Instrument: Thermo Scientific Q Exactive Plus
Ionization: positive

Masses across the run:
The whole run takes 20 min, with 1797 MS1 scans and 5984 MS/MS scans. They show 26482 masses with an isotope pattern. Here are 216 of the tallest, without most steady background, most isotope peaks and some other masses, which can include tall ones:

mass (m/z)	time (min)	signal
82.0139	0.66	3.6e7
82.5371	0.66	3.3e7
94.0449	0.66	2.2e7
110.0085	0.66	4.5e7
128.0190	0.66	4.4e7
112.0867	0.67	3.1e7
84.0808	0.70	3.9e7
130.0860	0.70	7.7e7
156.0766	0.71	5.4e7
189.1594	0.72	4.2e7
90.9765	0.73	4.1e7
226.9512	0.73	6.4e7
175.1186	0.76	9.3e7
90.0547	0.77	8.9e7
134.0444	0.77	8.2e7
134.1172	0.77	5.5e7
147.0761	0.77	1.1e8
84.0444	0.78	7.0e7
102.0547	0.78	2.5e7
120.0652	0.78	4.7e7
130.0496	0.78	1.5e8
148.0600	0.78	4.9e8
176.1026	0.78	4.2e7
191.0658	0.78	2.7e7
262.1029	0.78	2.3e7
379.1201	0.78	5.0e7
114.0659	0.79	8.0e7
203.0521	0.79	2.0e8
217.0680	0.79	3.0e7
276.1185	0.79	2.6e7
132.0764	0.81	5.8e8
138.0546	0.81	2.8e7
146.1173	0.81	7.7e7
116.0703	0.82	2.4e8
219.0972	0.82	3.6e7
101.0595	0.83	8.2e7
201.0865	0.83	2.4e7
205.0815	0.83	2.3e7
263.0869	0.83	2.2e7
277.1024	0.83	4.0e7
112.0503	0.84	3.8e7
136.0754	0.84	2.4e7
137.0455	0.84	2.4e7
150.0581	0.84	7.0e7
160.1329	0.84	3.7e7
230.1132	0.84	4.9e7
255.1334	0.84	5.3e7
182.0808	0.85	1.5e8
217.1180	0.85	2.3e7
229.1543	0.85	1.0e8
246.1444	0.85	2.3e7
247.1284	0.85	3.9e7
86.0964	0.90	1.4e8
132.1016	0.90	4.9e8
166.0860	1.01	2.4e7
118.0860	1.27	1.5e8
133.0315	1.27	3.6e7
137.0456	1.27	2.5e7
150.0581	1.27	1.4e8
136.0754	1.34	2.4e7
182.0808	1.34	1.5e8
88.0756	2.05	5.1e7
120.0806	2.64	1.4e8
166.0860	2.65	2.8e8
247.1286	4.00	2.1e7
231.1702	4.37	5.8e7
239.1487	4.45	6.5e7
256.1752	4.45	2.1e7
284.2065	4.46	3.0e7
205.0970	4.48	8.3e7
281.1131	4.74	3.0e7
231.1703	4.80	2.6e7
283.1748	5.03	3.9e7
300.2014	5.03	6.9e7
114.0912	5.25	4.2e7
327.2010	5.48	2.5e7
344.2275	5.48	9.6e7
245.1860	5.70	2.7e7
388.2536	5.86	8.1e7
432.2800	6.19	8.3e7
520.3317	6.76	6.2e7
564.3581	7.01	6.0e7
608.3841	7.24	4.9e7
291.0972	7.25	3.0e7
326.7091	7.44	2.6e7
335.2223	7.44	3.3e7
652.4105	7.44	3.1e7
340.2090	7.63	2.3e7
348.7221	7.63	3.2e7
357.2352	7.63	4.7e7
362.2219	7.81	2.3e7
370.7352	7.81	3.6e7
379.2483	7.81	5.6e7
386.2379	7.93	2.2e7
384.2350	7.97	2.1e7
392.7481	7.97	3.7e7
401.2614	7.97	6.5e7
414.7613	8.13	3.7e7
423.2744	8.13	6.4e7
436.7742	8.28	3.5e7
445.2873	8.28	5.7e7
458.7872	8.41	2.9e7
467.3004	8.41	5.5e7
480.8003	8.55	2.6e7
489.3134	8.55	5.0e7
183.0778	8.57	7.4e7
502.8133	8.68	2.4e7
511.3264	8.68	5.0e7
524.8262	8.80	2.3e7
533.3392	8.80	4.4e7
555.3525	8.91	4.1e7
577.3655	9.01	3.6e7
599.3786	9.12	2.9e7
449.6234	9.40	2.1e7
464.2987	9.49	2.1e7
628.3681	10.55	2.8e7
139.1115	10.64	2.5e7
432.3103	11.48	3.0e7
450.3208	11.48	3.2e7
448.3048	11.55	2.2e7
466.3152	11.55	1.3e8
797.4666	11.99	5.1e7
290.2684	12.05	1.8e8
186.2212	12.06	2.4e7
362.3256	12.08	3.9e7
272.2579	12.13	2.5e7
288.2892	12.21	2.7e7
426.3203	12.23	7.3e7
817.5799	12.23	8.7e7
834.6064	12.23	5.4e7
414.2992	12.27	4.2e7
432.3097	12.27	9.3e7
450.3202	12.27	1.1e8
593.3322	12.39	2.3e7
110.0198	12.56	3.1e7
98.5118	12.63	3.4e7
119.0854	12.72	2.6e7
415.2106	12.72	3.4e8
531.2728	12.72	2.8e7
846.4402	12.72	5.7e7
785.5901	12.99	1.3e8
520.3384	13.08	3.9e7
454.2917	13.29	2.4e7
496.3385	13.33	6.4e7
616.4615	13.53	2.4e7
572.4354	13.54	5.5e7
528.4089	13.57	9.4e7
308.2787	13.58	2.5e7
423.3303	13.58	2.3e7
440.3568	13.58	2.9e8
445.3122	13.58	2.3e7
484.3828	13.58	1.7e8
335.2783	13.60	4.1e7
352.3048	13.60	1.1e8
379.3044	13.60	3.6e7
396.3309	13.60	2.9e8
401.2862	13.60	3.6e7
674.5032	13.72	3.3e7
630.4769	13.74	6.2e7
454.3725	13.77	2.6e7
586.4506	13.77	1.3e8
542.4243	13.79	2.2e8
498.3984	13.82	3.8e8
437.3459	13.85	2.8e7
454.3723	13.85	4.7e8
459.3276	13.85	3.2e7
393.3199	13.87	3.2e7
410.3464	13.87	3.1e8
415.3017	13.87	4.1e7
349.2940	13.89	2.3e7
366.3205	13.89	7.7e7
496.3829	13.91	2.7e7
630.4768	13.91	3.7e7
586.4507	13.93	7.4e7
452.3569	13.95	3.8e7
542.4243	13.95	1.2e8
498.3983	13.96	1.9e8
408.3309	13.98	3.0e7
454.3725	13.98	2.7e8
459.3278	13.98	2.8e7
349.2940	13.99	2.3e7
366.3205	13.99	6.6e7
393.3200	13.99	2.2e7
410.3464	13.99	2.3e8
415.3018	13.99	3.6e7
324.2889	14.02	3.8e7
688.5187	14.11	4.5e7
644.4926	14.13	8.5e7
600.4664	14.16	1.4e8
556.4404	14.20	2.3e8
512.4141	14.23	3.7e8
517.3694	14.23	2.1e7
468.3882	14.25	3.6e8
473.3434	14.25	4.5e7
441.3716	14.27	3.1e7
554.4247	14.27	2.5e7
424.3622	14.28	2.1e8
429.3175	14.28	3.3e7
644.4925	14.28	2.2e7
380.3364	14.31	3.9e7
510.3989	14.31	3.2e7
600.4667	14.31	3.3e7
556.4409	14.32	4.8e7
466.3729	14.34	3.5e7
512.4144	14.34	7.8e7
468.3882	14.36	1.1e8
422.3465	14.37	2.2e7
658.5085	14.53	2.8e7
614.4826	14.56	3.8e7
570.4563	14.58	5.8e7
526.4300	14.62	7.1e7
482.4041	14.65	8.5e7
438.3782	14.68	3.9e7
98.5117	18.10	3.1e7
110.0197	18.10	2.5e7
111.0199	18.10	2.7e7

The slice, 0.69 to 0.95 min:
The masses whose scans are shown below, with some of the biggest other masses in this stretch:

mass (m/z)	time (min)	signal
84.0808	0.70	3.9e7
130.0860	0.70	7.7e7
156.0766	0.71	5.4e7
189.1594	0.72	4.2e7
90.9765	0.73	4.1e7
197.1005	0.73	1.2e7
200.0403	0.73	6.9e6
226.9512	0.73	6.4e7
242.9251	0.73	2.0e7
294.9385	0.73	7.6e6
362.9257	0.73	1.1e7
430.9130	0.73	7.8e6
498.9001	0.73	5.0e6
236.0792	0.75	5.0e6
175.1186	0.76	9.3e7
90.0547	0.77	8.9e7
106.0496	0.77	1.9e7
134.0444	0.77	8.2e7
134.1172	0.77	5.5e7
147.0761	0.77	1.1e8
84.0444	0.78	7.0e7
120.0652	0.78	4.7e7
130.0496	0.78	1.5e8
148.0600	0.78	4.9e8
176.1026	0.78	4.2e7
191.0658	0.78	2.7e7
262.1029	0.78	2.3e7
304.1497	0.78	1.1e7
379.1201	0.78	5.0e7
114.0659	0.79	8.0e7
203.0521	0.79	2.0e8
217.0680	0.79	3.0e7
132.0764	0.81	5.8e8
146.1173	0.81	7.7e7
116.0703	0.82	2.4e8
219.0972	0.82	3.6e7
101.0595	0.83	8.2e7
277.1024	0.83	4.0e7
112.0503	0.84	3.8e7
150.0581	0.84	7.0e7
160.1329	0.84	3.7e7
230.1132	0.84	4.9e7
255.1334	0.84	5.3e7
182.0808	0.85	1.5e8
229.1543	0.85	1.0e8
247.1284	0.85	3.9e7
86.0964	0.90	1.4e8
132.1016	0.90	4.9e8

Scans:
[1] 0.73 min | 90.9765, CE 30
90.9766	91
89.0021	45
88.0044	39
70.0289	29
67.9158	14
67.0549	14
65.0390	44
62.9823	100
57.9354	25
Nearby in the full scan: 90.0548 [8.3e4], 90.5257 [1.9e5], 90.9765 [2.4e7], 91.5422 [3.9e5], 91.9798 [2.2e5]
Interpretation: Likely salt cluster ion. This scan alone may not settle the call.

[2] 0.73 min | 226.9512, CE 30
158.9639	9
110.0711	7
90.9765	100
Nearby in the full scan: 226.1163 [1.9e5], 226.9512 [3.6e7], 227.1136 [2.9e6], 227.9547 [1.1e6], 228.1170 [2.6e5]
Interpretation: Likely salt cluster ion.

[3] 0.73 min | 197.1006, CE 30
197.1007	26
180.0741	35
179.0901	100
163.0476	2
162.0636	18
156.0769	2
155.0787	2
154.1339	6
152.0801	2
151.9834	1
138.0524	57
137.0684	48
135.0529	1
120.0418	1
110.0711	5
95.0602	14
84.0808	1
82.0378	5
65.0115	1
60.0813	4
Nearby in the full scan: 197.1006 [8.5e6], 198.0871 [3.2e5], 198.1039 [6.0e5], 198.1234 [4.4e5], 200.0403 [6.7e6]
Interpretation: Putatively Arginine (C6H14N4O2, [M+Na]+): N=C(N)NCCCC(N)C(=O)O. Compound class: Carboxylic acids and derivatives.
Peak assignments: 110.0711 C5H8N3+; 135.0529 C5H8N2NaO+ (CH6N2O lost); 137.0684 C5H10N2NaO+ (CH4N2O lost); 138.0524 C5H9NNaO2+ (CH5N3 lost); 155.0787 C5H12N2NaO2+ (CH2N2 lost); 156.0769 C6H10N3O2+; 179.0901 C6H12N4NaO+ (H2O lost); 180.0741 C6H11N3NaO2+ (NH3 lost); 197.1007 C6H14N4NaO2+ (precursor)

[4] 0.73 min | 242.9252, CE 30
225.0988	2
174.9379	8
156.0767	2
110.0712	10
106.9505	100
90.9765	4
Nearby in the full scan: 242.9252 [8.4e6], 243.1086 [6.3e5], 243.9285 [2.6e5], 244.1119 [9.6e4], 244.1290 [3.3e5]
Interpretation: Probably not a sample metabolite as such: salt cluster ion, C3H3O6Na3K+.

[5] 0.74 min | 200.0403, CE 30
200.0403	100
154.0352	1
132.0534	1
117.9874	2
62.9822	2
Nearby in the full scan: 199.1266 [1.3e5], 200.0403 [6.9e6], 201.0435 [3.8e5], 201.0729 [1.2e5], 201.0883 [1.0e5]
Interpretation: Likely inorganic or metal-containing ion.

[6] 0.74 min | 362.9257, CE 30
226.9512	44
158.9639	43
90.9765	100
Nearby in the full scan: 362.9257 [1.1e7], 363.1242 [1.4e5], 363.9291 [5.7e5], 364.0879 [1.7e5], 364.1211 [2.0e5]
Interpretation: Likely salt cluster ion.

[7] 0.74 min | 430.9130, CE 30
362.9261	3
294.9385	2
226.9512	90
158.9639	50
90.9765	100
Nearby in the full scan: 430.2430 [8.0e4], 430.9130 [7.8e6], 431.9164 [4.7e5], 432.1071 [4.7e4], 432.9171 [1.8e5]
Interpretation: Likely salt cluster ion.

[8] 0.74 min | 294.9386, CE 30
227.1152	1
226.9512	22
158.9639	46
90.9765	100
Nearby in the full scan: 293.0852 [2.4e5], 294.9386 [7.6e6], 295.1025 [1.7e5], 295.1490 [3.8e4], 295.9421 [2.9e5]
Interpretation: Likely salt cluster ion.

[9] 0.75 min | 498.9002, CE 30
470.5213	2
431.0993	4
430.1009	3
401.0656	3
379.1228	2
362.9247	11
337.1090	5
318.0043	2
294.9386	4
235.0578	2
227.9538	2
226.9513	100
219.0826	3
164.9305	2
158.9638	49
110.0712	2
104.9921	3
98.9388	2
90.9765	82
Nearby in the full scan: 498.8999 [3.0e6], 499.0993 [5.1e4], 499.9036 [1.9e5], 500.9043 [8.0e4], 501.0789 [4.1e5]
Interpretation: Likely salt cluster ion.

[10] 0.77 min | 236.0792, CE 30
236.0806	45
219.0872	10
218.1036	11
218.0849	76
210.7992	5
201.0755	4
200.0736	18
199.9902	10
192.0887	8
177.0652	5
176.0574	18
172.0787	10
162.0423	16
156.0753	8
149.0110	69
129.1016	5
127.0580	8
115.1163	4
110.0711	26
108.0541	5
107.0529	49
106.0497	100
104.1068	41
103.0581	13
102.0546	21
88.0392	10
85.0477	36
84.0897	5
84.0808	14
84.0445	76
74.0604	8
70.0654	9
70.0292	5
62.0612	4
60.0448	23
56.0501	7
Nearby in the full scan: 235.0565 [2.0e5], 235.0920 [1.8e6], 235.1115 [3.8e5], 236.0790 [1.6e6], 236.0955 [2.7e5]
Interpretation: Ion formula C9H15KN3O2+; adduct and structure open. Another ion of the same compound would help confirm this.

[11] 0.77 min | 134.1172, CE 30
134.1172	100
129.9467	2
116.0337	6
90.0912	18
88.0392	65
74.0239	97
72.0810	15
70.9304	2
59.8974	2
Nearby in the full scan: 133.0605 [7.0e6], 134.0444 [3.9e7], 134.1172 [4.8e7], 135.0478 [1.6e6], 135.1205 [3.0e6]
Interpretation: Tentative composition C6H16NO2+. Some main peaks are unassigned, so the spectrum may be mixed.

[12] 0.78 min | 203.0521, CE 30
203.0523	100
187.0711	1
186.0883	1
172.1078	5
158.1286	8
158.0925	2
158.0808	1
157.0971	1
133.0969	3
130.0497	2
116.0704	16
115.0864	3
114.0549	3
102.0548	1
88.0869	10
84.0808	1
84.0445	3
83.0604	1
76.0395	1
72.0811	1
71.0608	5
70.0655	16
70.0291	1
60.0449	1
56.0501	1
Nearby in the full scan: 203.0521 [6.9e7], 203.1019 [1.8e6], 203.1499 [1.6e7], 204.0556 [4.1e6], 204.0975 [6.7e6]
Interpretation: Fragments with one fitting formula: 130.0497 C5H8NO3+, 84.0445 C4H6NO+. Possible markers: 84.0445 (glutamate or glutamine fragment).

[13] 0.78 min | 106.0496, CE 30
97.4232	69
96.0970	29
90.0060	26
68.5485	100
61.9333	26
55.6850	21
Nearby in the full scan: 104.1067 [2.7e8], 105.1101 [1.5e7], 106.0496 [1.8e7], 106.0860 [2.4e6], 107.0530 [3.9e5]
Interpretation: Tentative composition C3H8NO3+. Some main peaks are unassigned, so the spectrum may be mixed.

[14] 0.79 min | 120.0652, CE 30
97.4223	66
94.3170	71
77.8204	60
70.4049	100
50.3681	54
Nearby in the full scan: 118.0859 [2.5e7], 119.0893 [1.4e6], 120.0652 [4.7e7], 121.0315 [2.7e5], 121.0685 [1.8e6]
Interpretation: Tentative composition C4H10NO3+. May be an in-source fragment. Some main peaks are unassigned, so the spectrum may be mixed.

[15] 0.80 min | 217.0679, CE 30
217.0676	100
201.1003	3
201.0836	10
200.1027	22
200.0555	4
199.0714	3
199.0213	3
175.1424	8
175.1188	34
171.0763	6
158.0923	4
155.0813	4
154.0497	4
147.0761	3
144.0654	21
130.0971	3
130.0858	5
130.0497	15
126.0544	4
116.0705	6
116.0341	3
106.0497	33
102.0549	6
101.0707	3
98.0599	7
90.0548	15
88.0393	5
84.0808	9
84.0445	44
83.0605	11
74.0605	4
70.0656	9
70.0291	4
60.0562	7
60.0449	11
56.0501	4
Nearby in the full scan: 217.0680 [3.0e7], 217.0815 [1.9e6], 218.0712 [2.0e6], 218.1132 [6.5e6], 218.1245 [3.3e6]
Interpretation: Fragments with one fitting formula: 171.0763 C7H11N2O3+, 147.0761 C5H11N2O3+, 144.0654 C6H10NO3+, 106.0497 C3H8NO3+, 101.0707 C4H9N2O+, 98.0599 C5H8NO+, 88.0393 C3H6NO2+, 84.0445 C4H6NO+, 83.0605 C4H7N2+. Possible markers: 84.0445 (glutamate or glutamine fragment).

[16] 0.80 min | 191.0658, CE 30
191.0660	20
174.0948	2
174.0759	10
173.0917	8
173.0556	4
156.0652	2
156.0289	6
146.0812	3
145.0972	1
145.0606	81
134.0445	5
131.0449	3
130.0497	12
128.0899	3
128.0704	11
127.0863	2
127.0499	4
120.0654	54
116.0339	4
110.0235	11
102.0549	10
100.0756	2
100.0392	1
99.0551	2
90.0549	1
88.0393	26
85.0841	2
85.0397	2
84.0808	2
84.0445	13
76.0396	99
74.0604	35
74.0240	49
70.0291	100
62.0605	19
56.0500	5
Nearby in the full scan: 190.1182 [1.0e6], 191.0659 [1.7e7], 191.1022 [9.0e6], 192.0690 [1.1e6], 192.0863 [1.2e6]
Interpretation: C6H11N2O5+; most likely C6H10N2O5 as [M+H]+. No structure assigned.
Chance of each structure for C6H10N2O5 [M+H]+: 31% H-ASP(GLY-OH)-OH, NC(CC(=O)NCC(=O)O)C(=O)O; 7% NC(CC(=O)O)C(=O)NCC(=O)O; 62% something else
Peak assignments: 56.0500 C3H6N+; 62.0605 C2H8NO+; 70.0291 C3H4NO+; 74.0240 C2H4NO2+; 74.0604 C3H8NO+; 76.0396 C2H6NO2+; 84.0445 C4H6NO+; 88.0393 C3H6NO2+; 102.0549 C4H8NO2+ (C2H3NO3 lost); 110.0235 C5H4NO2+; 116.0339 C4H6NO3+ (C2H5NO2 lost); 120.0654 C4H10NO3+ (C2HNO2 lost); 130.0497 C5H8NO3+ (CH3NO2 lost); 134.0445 C4H8NO4+ (C2H3NO lost); 145.0606 C5H9N2O3+ (CH2O2 lost); 156.0289 C6H6NO4+ (H2O + NH3 lost); 191.0660 C6H11N2O5+ (precursor)

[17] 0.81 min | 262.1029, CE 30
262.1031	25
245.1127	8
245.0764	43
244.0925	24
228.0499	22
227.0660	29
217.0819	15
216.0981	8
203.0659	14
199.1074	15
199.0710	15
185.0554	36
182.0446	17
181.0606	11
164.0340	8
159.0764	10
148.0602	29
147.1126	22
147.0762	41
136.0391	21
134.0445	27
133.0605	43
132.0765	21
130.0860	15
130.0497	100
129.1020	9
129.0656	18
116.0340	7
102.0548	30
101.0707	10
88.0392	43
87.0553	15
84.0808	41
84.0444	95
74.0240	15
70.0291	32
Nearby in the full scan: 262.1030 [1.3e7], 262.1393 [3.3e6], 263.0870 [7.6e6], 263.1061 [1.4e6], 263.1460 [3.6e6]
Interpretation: Tentatively NC(=O)CCC(NC(=O)CC(N)C(=O)O)C(=O)O or a related isomer (C9H15N3O6, [M+H]+).
Chance of each structure for C9H15N3O6 [M+H]+: 27% NC(=O)CCC(NC(=O)CC(N)C(=O)O)C(=O)O; 12% aspartylglutamine, NC(=O)CCC(NC(=O)C(N)CC(=O)O)C(=O)O; 6% gamma-Glutamylasparagine, NC(=O)CC(NC(=O)CCC(N)C(=O)O)C(=O)O; 55% something else
Peak assignments: 70.0291 C3H4NO+; 74.0240 C2H4NO2+; 84.0444 C4H6NO+; 84.0808 C5H10N+; 87.0553 C3H7N2O+; 88.0392 C3H6NO2+; 101.0707 C4H9N2O+; 102.0548 C4H8NO2+; 116.0340 C4H6NO3+; 129.0656 C5H9N2O2+; 129.1020 C6H13N2O+; 130.0497 C5H8NO3+; 130.0860 C6H12NO2+; 132.0765 C4H10N3O2+; 133.0605 C4H9N2O3+; 134.0445 C4H8NO4+; 136.0391 C7H6NO2+; 147.0762 C5H11N2O3+; 147.1126 C6H15N2O2+; 148.0602 C5H10NO4+; 159.0764 C6H11N2O3+; 164.0340 C8H6NO3+; 181.0606 C8H9N2O3+; 182.0446 C8H8NO4+; 185.0554 C7H9N2O4+ (C2H7NO2 lost); 199.0710 C8H11N2O4+ (CH5NO2 lost); 203.0659 C7H11N2O5+ (C2H5NO lost); 216.0981 C8H14N3O4+ (CH2O2 lost); 217.0819 C8H13N2O5+ (CH3NO lost); 227.0660 C9H11N2O5+ (H2O + NH3 lost); 244.0925 C9H14N3O5+ (H2O lost); 245.0764 C9H13N2O6+ (NH3 lost); 262.1031 C9H16N3O6+ (precursor)

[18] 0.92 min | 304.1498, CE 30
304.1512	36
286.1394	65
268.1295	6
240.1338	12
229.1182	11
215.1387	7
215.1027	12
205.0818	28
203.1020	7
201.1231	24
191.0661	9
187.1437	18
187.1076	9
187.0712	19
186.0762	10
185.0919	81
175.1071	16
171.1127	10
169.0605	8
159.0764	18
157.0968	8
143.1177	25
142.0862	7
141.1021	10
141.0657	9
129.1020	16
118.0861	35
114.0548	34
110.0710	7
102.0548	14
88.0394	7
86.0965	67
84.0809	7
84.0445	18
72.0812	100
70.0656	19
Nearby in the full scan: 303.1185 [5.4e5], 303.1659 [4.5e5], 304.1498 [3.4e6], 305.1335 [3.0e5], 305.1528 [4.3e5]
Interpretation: C12H22N3O6+; most likely C12H21N3O6 as [M+H]+. No structure assigned.
Peak assignments: 70.0656 C4H8N+; 72.0812 C4H10N+; 84.0445 C4H6NO+; 84.0809 C5H10N+; 86.0965 C5H12N+; 88.0394 C3H6NO2+; 102.0548 C4H8NO2+; 110.0710 C5H8N3+; 114.0548 C5H8NO2+; 118.0861 C5H12NO2+; 129.1020 C6H13N2O+; 141.0657 C6H9N2O2+; 141.1021 C7H13N2O+; 142.0862 C7H12NO2+; 143.1177 C7H15N2O+; 157.0968 C7H13N2O2+; 159.0764 C6H11N2O3+; 169.0605 C7H9N2O3+; 171.1127 C8H15N2O2+; 175.1071 C7H15N2O3+; 185.0919 C8H13N2O3+; 186.0762 C8H12NO4+; 187.0712 C7H11N2O4+; 187.1076 C8H15N2O3+; 187.1437 C9H19N2O2+; 191.0661 C6H11N2O5+; 201.1231 C9H17N2O3+; 203.1020 C8H15N2O4+; 205.0818 C7H13N2O5+ (C5H9NO lost); 215.1027 C9H15N2O4+ (C3H7NO2 lost); 215.1387 C10H19N2O3+ (C2H3NO3 lost); 229.1182 C10H17N2O4+ (C2H5NO2 lost); 240.1338 C11H18N3O3+ (CH2O2 + H2O lost); 268.1295 C12H18N3O4+ (2 H2O lost); 286.1394 C12H20N3O5+ (H2O lost); 304.1512 C12H22N3O6+ (precursor)

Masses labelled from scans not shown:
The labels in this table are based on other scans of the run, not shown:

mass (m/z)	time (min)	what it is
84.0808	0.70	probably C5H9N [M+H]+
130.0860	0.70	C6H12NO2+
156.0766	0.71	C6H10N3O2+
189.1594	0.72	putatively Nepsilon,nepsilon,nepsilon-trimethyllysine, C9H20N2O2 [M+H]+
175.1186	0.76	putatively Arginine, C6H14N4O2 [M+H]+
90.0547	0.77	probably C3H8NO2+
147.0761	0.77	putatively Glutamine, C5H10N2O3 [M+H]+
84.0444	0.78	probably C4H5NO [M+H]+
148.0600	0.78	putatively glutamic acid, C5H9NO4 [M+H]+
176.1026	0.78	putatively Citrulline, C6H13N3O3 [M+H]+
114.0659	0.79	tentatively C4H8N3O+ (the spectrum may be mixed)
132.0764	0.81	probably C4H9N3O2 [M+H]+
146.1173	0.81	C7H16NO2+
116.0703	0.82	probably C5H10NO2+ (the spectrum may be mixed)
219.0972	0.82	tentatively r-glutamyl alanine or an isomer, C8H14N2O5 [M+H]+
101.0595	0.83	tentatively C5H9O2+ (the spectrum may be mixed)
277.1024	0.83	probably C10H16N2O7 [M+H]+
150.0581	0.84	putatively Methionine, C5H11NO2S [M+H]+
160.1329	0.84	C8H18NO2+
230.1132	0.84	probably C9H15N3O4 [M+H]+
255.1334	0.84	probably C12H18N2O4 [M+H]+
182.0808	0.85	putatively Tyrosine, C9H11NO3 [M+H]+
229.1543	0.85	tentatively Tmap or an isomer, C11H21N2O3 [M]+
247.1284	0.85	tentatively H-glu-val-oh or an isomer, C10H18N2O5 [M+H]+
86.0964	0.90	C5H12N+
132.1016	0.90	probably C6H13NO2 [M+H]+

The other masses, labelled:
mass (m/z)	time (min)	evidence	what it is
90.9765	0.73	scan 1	probably a salt cluster ion
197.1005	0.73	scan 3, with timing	probably [M+Na]+ of the molecule that gives 175.1186 (putatively Arginine)
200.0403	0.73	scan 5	probably an inorganic or metal-containing ion
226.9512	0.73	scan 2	probably a salt cluster ion
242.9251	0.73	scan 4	probably a salt cluster ion
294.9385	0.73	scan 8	probably a salt cluster ion
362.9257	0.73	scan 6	probably a salt cluster ion
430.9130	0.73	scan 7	probably a salt cluster ion
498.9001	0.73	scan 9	probably a salt cluster ion
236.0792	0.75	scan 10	probably C9H15KN3O2+
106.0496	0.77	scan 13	tentatively C3H8NO3+ (the spectrum may be mixed)
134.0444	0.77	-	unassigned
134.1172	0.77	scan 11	tentatively C6H16NO2+ (the spectrum may be mixed)
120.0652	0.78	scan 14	tentatively C4H10NO3+ (the spectrum may be mixed)
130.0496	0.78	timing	probably [M+H-NH3]+ of the molecule that gives 147.0761 (putatively Glutamine)
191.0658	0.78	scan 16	probably C6H10N2O5 [M+H]+
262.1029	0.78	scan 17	tentatively NC(=O)CCC(NC(=O)CC(N)C(=O)O)C(=O)O or an isomer, C9H15N3O6 [M+H]+
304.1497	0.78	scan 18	probably C12H21N3O6 [M+H]+
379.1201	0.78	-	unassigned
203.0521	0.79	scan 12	unassigned
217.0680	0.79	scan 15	unassigned
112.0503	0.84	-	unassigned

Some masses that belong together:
- At 0.76 min, 2 masses probably come from one molecule, putatively Arginine (C6H14N4O2): 175.1186 [M+H]+ and 197.1005 [M+Na]+.
- At 0.77 min, 2 masses probably come from one molecule, putatively Glutamine (C5H10N2O3): 147.0761 [M+H]+ and 130.0496 [M+H-NH3]+.